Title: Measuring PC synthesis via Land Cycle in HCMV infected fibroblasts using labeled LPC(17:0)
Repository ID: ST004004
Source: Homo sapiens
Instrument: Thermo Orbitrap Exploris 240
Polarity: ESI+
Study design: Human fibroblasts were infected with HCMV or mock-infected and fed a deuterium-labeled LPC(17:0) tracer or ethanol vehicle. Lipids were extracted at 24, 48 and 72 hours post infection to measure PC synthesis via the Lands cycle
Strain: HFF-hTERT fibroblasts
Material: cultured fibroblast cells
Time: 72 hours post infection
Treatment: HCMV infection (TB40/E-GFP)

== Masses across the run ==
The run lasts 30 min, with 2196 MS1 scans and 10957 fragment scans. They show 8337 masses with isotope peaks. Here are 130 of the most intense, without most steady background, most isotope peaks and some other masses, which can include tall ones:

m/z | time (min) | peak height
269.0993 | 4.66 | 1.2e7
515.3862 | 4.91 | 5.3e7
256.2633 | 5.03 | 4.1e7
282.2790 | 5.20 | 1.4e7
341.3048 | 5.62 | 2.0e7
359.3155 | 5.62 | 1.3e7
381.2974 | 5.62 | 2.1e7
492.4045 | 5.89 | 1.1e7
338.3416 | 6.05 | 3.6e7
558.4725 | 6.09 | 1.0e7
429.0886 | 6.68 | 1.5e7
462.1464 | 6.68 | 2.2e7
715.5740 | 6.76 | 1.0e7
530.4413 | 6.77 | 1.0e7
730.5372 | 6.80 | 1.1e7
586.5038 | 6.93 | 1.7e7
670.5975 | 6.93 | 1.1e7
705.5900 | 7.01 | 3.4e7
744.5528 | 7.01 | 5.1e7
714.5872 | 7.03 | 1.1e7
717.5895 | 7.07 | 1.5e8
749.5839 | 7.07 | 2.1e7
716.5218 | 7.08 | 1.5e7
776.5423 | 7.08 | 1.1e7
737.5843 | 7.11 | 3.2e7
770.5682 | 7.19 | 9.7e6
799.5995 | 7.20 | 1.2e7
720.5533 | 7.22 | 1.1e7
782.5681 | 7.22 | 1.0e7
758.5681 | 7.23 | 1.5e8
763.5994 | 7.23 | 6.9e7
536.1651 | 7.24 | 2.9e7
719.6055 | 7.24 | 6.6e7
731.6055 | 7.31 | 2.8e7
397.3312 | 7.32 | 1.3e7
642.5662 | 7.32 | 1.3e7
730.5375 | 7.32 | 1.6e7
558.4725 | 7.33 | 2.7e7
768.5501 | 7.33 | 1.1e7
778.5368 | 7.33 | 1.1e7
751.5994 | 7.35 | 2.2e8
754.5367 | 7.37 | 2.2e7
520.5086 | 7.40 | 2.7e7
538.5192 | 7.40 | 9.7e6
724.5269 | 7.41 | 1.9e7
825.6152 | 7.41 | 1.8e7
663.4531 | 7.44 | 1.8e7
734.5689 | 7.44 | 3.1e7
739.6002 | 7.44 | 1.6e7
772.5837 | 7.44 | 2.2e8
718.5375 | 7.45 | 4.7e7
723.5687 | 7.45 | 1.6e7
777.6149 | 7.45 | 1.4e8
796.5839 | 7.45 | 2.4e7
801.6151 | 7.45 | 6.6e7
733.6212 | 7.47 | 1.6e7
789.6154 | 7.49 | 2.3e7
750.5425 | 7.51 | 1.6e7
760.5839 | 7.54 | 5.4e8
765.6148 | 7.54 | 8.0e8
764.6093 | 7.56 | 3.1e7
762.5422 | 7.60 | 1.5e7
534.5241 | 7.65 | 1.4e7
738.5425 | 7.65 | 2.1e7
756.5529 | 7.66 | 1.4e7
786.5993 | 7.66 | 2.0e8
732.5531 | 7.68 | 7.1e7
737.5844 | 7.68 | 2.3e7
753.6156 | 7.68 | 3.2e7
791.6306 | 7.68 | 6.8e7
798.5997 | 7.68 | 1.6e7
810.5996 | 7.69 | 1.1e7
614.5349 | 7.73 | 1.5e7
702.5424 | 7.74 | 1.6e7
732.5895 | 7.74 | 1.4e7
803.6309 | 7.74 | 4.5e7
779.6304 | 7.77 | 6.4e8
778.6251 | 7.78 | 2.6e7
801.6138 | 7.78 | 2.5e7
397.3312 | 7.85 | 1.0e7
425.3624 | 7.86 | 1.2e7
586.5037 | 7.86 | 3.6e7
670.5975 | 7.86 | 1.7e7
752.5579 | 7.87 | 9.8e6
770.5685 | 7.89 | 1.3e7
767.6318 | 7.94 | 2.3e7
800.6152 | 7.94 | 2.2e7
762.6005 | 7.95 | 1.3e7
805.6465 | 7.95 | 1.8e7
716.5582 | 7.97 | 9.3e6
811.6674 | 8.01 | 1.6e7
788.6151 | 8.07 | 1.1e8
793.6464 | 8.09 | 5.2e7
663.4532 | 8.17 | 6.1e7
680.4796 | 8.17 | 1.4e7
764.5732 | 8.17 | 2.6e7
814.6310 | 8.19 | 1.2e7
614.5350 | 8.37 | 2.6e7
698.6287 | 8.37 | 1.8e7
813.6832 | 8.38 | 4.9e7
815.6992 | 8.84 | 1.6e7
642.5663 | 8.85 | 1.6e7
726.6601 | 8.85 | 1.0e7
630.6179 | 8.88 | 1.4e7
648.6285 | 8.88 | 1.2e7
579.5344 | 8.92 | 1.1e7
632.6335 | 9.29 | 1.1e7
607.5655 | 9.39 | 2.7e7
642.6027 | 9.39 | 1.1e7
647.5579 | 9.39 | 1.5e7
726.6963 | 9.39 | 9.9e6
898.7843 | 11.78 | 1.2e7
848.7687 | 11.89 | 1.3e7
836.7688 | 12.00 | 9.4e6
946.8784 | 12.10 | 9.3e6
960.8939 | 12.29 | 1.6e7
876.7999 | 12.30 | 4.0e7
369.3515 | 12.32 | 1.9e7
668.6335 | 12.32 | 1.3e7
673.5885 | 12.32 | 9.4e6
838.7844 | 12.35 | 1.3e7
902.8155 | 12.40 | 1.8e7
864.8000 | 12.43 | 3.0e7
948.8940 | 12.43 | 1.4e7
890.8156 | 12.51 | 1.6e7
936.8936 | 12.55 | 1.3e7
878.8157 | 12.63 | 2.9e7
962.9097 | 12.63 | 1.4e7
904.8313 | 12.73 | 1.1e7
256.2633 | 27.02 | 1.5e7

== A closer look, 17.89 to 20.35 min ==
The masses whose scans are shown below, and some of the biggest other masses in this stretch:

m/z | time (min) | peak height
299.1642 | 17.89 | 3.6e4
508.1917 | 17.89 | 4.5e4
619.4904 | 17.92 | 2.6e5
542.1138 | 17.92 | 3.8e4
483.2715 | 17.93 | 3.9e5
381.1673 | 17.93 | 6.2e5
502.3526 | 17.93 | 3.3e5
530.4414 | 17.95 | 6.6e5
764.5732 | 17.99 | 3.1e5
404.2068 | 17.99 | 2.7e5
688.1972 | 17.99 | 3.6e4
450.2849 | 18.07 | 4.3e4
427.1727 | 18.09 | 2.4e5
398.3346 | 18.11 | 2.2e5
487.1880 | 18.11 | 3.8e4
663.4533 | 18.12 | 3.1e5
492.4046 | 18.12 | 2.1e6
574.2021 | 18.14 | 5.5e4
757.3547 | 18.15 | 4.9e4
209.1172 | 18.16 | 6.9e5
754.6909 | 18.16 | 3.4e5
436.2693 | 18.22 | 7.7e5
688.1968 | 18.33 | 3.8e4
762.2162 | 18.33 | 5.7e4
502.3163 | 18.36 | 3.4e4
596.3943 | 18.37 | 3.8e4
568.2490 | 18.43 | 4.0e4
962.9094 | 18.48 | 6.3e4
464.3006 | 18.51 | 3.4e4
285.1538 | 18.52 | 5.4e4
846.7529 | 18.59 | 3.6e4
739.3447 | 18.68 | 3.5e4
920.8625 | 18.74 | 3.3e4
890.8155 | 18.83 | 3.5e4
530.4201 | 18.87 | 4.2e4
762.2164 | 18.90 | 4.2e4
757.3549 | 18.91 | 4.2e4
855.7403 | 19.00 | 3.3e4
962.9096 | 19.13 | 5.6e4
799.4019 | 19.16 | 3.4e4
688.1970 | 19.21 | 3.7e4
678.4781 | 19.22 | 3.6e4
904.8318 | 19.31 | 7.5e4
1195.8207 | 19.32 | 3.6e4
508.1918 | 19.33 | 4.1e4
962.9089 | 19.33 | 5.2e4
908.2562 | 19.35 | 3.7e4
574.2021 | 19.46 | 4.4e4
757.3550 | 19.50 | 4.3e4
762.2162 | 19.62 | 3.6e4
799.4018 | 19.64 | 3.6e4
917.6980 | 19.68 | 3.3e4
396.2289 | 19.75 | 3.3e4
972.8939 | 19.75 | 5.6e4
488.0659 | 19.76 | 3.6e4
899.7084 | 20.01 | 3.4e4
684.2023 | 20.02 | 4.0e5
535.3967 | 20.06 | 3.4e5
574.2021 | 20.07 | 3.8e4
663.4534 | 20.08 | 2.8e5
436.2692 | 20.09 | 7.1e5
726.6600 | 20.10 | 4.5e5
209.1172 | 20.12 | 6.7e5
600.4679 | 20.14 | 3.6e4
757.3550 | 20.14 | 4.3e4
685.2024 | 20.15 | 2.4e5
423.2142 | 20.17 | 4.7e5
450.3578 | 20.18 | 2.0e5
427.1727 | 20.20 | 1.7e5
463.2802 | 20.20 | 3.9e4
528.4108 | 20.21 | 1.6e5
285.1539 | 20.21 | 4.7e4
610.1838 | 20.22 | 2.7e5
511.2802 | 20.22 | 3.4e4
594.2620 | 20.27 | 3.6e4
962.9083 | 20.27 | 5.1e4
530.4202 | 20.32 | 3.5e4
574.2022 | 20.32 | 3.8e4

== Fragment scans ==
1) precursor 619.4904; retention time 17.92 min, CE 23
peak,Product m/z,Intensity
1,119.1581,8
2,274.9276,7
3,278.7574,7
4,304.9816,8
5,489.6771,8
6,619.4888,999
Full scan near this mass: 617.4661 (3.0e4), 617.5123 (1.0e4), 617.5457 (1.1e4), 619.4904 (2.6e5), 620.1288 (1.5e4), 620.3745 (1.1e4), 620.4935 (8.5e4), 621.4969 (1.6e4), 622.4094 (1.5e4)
Composition C36H68NaO6+; not identified further. This ion alone may not settle the call.

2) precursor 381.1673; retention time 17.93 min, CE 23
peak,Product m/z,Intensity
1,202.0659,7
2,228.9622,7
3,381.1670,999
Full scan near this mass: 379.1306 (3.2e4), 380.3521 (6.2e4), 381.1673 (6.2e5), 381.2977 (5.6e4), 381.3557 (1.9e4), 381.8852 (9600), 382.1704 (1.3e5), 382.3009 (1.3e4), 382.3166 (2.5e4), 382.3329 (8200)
Ion formula probably C21H26NaO5+. This ion alone may not settle the call.

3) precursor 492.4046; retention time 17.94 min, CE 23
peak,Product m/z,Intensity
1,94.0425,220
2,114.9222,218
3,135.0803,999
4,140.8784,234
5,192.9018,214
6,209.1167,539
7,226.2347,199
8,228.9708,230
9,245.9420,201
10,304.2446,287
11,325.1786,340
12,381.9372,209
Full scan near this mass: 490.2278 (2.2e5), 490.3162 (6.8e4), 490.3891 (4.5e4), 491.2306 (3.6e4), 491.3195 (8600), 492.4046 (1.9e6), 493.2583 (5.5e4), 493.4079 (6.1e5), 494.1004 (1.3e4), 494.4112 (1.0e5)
Ion formula probably C30H54NO4+. Much of the strong signal is not assigned to this ion.

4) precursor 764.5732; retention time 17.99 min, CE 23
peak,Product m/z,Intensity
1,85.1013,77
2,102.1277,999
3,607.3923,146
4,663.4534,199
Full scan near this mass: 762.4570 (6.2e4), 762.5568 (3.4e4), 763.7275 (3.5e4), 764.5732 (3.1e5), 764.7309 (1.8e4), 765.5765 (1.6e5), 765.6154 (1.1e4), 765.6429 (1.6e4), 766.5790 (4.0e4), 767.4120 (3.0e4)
Unknown.

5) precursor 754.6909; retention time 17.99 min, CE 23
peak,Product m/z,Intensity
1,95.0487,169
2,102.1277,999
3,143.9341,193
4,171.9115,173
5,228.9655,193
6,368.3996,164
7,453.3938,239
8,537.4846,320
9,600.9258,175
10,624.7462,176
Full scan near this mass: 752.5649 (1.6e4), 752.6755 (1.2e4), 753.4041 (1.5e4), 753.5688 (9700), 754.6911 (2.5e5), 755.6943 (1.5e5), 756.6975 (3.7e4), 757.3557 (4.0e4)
Ion formula probably C46H92NO6+. Estimated probability 0.81.
Annotated peaks: m/z 95.0487 C6H7O+; m/z 453.3938 C28H53O4+

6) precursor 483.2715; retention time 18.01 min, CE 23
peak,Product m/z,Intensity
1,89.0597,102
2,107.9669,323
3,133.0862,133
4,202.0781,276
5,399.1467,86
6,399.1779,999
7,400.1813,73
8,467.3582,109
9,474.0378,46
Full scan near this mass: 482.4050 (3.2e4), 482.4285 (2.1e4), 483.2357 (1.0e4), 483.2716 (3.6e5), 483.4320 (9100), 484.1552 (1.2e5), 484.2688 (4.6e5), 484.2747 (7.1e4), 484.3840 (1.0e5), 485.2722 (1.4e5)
Unknown.

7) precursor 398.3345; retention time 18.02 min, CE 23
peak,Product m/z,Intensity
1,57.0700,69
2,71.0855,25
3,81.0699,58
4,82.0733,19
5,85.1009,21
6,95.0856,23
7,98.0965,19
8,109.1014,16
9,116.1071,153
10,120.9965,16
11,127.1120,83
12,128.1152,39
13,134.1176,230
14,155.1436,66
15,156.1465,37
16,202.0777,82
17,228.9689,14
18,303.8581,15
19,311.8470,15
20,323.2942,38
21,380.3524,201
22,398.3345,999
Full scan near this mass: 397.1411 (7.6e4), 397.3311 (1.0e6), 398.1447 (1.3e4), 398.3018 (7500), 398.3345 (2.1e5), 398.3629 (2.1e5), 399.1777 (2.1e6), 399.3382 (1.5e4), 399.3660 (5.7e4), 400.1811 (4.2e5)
Composition C24H45O4+; not identified further. What was isolated is the M+1 isotope of that ion. The spectrum may be mixed.

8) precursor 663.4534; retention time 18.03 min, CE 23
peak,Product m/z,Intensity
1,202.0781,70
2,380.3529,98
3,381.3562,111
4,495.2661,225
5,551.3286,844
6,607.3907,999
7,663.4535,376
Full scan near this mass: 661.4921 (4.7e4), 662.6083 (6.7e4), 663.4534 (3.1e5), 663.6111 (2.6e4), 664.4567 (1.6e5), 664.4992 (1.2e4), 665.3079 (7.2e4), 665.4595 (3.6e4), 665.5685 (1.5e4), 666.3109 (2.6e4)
[M+H]+ of C42H63O4P, probably Tris(2,4-di-tert-butylphenyl)phosphate, CC(C)(C)c1ccc(OP(=O)(Oc2ccc(C(C)(C)C)cc2C(C)(C)C)Oc2ccc(C(C)(C)C)cc2C(C)(C)C)c(C(C)(C)C)c1. Estimated probability 0.78.
Annotated peaks: m/z 495.2661 C30H40O4P+; m/z 551.3286 C34H48O4P+; m/z 607.3907 C38H56O4P+ (C4H8 lost); m/z 663.4535 C42H64O4P+ precursor
Chance of each structure for C42H63O4P [M+H]+: Tris(2,4-di-tert-butylphenyl)phosphate, CC(C)(C)c1ccc(OP(=O)(Oc2ccc(C(C)(C)C)cc2C(C)(C)C)Oc2ccc(C(C)(C)C)cc2C(C)(C)C)c(C(C)(C)C)c1 (78%); none of these (22%)

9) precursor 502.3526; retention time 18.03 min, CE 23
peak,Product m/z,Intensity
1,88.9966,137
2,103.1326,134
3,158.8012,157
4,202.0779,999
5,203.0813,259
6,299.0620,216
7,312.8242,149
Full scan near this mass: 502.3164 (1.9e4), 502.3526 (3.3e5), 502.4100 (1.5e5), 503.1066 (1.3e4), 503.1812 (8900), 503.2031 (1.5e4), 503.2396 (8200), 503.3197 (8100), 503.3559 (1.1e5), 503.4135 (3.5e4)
Likely siloxane background ion. This scan alone may not settle the call. Estimated probability 0.93.

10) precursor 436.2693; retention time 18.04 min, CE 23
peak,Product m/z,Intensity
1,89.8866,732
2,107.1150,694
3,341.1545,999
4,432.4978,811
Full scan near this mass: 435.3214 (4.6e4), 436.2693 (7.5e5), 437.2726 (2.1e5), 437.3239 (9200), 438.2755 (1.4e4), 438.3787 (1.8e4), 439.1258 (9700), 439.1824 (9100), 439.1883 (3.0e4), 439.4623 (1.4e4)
Ion formula probably C24H38NO6+. This scan alone may not settle the call. Much of the strong signal is not assigned to this ion.

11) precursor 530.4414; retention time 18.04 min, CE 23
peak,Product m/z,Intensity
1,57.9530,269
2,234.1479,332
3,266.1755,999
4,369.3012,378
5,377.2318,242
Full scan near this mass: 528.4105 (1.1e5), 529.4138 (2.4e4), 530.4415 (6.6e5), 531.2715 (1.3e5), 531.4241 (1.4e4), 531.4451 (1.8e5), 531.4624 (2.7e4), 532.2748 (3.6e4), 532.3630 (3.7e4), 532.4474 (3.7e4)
Composition C30H60NO6+; not identified further. This scan alone may not settle the call. Estimated probability 0.91.
Annotated peaks: m/z 234.1479 C14H20NO2+; m/z 266.1755 C15H24NO3+

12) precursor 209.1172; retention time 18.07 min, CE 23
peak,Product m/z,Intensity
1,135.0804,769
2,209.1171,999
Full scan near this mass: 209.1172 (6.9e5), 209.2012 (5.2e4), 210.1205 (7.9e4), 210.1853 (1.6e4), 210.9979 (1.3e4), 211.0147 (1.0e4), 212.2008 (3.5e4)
Likely formula C12H16O3 ([M+H]+, ion C12H17O3+). Estimated probability 0.84.
Annotated peaks: m/z 135.0804 C9H11O+ (C3H6O2 lost); m/z 209.1171 C12H17O3+ precursor

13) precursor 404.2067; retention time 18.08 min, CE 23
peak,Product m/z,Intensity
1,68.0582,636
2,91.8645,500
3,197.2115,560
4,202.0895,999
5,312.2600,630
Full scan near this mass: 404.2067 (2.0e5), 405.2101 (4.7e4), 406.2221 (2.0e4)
Ion formula probably C22H30NO6+. This scan alone may not settle the call. Much of the strong signal is not assigned to this ion.

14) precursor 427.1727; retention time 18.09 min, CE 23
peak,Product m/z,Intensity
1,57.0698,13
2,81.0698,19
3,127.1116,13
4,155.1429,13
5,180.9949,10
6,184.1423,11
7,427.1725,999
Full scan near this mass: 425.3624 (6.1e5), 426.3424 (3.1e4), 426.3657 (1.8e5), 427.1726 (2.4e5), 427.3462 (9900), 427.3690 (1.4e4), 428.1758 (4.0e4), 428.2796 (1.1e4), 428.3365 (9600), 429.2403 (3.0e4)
Ion formula probably C22H28NaO7+. This ion alone may not settle the call. Estimated probability 0.70.
Annotated peaks: m/z 57.0698 C4H9+; m/z 81.0698 C6H9+; m/z 127.1116 C8H15O+; m/z 155.1429 C10H19O+; m/z 427.1725 C22H28NaO7+ precursor

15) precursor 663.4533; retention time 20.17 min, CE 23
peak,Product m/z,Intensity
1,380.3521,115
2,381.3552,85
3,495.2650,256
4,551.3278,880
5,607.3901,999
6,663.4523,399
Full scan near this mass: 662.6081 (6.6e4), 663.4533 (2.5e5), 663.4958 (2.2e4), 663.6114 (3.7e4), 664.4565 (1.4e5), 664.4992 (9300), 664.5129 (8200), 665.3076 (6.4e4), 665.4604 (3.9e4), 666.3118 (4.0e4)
[M+H]+ of C42H63O4P, probably Tris(2,4-di-tert-butylphenyl)phosphate, CC(C)(C)c1ccc(OP(=O)(Oc2ccc(C(C)(C)C)cc2C(C)(C)C)Oc2ccc(C(C)(C)C)cc2C(C)(C)C)c(C(C)(C)C)c1. Estimated probability 0.78.
Annotated peaks: m/z 495.2650 C30H40O4P+; m/z 551.3278 C34H48O4P+; m/z 607.3901 C38H56O4P+ (C4H8 lost); m/z 663.4523 C42H64O4P+ precursor
Chance of each structure for C42H63O4P [M+H]+: Tris(2,4-di-tert-butylphenyl)phosphate, CC(C)(C)c1ccc(OP(=O)(Oc2ccc(C(C)(C)C)cc2C(C)(C)C)Oc2ccc(C(C)(C)C)cc2C(C)(C)C)c(C(C)(C)C)c1 (78%); none of these (22%)

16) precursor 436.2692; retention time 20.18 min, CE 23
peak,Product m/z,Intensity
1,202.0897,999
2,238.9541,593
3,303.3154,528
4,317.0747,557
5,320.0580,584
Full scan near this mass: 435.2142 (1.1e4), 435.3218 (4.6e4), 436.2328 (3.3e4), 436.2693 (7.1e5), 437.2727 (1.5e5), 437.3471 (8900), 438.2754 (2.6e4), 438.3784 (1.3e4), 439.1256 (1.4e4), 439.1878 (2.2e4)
Ion formula probably C24H38NO6+. This scan alone may not settle the call. Much of the strong signal is not assigned to this ion.

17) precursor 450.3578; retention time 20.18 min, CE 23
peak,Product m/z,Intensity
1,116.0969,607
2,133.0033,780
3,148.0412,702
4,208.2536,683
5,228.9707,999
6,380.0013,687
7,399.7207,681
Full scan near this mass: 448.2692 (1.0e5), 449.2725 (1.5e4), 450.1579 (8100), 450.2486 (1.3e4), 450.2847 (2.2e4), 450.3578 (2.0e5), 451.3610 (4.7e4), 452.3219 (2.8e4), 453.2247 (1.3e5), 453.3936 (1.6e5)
Ion formula probably C27H48NO4+. This scan alone may not settle the call. Much of the strong signal is not assigned to this ion.

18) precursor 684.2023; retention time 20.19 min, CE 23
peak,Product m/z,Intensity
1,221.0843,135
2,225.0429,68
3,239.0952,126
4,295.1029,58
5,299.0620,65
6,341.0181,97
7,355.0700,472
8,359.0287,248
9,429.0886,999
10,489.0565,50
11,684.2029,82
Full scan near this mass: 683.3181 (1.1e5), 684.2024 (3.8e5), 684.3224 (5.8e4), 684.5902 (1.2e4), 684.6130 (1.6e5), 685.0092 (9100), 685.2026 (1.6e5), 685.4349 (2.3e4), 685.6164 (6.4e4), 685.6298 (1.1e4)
Likely siloxane background ion. Estimated probability 0.95.

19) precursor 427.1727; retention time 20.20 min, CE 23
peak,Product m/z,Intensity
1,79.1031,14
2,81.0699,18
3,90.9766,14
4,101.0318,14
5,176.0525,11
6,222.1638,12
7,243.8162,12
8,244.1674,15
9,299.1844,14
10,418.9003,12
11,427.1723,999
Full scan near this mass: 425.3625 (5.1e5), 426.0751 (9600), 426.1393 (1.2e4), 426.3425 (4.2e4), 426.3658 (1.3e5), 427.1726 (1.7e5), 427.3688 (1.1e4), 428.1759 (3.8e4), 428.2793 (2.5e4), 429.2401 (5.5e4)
Ion formula probably C22H28NaO7+. This ion alone may not settle the call.

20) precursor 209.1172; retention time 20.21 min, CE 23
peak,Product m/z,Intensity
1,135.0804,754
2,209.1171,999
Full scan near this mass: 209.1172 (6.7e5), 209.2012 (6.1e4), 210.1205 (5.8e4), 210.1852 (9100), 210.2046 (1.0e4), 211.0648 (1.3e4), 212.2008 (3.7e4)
Likely formula C12H16O3 ([M+H]+, ion C12H17O3+). Estimated probability 0.84.
Annotated peaks: m/z 135.0804 C9H11O+ (C3H6O2 lost); m/z 209.1171 C12H17O3+ precursor

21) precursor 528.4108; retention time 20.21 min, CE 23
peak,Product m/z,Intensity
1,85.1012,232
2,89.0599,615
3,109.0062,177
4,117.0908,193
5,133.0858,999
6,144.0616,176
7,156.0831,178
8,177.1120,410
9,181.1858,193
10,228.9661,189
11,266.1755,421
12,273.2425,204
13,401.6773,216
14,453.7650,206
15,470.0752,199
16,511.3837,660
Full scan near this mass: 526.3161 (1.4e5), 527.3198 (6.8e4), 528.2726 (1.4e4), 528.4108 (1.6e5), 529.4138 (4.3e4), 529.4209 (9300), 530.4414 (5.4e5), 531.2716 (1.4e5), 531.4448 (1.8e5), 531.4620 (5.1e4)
Ion formula probably C26H58NO9+. Estimated probability 0.56.
Annotated peaks: m/z 85.1012 C6H13+; m/z 89.0599 C4H9O2+; m/z 117.0908 C6H13O2+; m/z 133.0858 C6H13O3+; m/z 177.1120 C8H17O4+; m/z 266.1755 C15H24NO3+; m/z 273.2425 C16H33O3+; m/z 511.3837 C26H55O9+ (NH3 lost)

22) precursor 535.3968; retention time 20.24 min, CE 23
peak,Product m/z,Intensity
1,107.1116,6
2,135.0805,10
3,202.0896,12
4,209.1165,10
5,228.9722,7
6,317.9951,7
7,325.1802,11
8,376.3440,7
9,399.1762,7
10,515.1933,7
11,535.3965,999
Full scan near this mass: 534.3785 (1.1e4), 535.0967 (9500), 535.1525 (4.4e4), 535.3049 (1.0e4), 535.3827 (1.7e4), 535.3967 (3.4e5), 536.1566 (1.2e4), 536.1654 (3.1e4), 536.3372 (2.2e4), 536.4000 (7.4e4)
Ion formula probably C30H56NaO6+. This ion alone may not settle the call.

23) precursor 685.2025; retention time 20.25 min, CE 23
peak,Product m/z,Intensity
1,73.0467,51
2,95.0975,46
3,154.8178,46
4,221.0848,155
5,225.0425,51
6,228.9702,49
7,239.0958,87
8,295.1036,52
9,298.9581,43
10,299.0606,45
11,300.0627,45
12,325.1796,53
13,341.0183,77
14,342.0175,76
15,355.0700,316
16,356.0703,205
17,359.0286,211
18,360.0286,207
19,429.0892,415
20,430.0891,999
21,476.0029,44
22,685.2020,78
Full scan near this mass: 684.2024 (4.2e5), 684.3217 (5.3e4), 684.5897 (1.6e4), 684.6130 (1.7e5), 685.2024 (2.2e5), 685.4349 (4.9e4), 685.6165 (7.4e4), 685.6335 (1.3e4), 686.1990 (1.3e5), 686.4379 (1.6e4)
Likely siloxane background ion. Estimated probability 0.95. The spectrum may be mixed.

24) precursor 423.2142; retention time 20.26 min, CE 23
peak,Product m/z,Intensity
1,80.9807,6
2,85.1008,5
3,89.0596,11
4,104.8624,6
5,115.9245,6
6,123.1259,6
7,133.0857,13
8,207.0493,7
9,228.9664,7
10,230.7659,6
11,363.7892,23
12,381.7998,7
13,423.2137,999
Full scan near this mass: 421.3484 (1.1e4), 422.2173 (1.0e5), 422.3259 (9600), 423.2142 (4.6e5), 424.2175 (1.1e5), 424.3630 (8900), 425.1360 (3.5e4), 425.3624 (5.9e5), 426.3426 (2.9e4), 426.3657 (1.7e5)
No confident match or formula.

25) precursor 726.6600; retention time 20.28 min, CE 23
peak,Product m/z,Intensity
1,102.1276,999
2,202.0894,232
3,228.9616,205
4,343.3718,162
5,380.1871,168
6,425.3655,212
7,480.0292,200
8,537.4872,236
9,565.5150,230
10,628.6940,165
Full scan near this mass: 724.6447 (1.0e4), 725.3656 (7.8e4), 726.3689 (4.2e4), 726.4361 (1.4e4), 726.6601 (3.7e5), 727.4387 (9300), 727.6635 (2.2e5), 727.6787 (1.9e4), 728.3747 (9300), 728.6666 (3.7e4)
Ion formula probably C44H88NO6+. This scan alone may not settle the call.

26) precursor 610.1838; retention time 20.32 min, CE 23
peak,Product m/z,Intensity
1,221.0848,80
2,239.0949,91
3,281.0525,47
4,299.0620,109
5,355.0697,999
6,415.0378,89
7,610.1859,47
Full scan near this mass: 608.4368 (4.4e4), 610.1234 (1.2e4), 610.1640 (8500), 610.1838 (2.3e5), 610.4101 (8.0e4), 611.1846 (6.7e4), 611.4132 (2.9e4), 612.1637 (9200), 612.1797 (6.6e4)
Likely siloxane background ion. Estimated probability 0.95.

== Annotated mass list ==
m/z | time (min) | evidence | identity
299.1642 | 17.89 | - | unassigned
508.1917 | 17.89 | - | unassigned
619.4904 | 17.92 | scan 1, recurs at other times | probably C36H68NaO6+ (perhaps background, or a peak's tail)
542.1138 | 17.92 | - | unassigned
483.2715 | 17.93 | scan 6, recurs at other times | unassigned (perhaps background, or a peak's tail)
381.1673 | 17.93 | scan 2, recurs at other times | tentatively C21H26NaO5+ (perhaps background, or a peak's tail)
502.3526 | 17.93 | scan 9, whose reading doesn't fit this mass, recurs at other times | unassigned (perhaps background, or a peak's tail)
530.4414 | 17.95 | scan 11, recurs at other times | probably C30H60NO6+ (perhaps background, or a peak's tail)
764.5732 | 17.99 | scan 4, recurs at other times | unassigned (perhaps background, or a peak's tail)
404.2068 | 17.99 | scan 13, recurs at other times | tentatively C22H30NO6+ (the spectrum may be mixed) (perhaps background, or a peak's tail)
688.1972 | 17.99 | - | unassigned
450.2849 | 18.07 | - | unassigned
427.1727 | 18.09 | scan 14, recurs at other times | tentatively C22H28NaO7+ (perhaps background, or a peak's tail)
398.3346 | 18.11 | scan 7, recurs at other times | perhaps an isotope peak of C24H45O4+ (perhaps background, or a peak's tail)
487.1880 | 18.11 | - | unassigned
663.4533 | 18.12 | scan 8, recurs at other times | likely Tris(2,4-di-tert-butylphenyl)phosphate, C42H63O4P [M+H]+, usually a lab contaminant (perhaps background, or a peak's tail)
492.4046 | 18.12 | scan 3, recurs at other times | tentatively C30H54NO4+ (the spectrum may be mixed) (perhaps background, or a peak's tail)
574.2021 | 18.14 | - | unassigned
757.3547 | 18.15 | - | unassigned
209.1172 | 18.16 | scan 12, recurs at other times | probably C12H16O3 [M+H]+ (perhaps background, or a peak's tail)
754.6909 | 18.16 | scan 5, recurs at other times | tentatively C46H92NO6+ (perhaps background, or a peak's tail)
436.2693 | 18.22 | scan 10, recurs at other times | tentatively C24H38NO6+ (the spectrum may be mixed) (perhaps background, or a peak's tail)
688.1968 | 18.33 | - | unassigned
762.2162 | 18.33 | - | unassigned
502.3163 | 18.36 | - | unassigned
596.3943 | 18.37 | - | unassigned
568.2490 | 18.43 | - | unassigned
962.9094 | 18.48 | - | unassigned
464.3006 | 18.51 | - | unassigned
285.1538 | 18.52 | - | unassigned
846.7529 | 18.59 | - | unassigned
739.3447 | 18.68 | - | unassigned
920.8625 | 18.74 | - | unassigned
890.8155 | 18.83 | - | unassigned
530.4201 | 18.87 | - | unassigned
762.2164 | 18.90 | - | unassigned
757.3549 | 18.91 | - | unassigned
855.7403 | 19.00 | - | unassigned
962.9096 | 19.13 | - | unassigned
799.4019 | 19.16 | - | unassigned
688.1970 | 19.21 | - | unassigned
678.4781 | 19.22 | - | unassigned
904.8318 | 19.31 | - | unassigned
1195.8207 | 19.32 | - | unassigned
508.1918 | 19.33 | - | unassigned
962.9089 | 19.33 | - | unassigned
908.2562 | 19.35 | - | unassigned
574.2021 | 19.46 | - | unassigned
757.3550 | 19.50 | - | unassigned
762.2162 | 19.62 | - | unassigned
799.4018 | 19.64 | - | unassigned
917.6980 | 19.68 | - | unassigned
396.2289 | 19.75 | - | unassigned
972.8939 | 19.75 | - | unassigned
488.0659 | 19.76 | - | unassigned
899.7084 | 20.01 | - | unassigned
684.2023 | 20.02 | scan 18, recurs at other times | probably a siloxane background ion (perhaps background, or a peak's tail)
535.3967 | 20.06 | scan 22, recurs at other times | tentatively C30H56NaO6+ (perhaps background, or a peak's tail)
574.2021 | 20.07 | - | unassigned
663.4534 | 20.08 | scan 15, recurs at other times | likely Tris(2,4-di-tert-butylphenyl)phosphate, C42H63O4P [M+H]+, usually a lab contaminant (perhaps background, or a peak's tail)
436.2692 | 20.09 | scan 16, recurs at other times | tentatively C24H38NO6+ (the spectrum may be mixed) (perhaps background, or a peak's tail)
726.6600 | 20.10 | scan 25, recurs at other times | tentatively C44H88NO6+ (perhaps background, or a peak's tail)
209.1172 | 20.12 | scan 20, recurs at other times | probably C12H16O3 [M+H]+ (perhaps background, or a peak's tail)
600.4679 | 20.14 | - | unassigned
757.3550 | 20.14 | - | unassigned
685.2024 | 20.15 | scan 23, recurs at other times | probably a siloxane background ion (perhaps background, or a peak's tail)
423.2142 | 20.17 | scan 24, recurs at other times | unassigned (perhaps background, or a peak's tail)
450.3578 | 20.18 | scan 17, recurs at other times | tentatively C27H48NO4+ (the spectrum may be mixed) (perhaps background, or a peak's tail)
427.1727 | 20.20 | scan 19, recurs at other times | tentatively C22H28NaO7+ (perhaps background, or a peak's tail)
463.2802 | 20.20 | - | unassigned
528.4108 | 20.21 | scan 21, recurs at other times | tentatively C26H58NO9+ (perhaps background, or a peak's tail)
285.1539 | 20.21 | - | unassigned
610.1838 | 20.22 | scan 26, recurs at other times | probably a siloxane background ion (perhaps background, or a peak's tail)
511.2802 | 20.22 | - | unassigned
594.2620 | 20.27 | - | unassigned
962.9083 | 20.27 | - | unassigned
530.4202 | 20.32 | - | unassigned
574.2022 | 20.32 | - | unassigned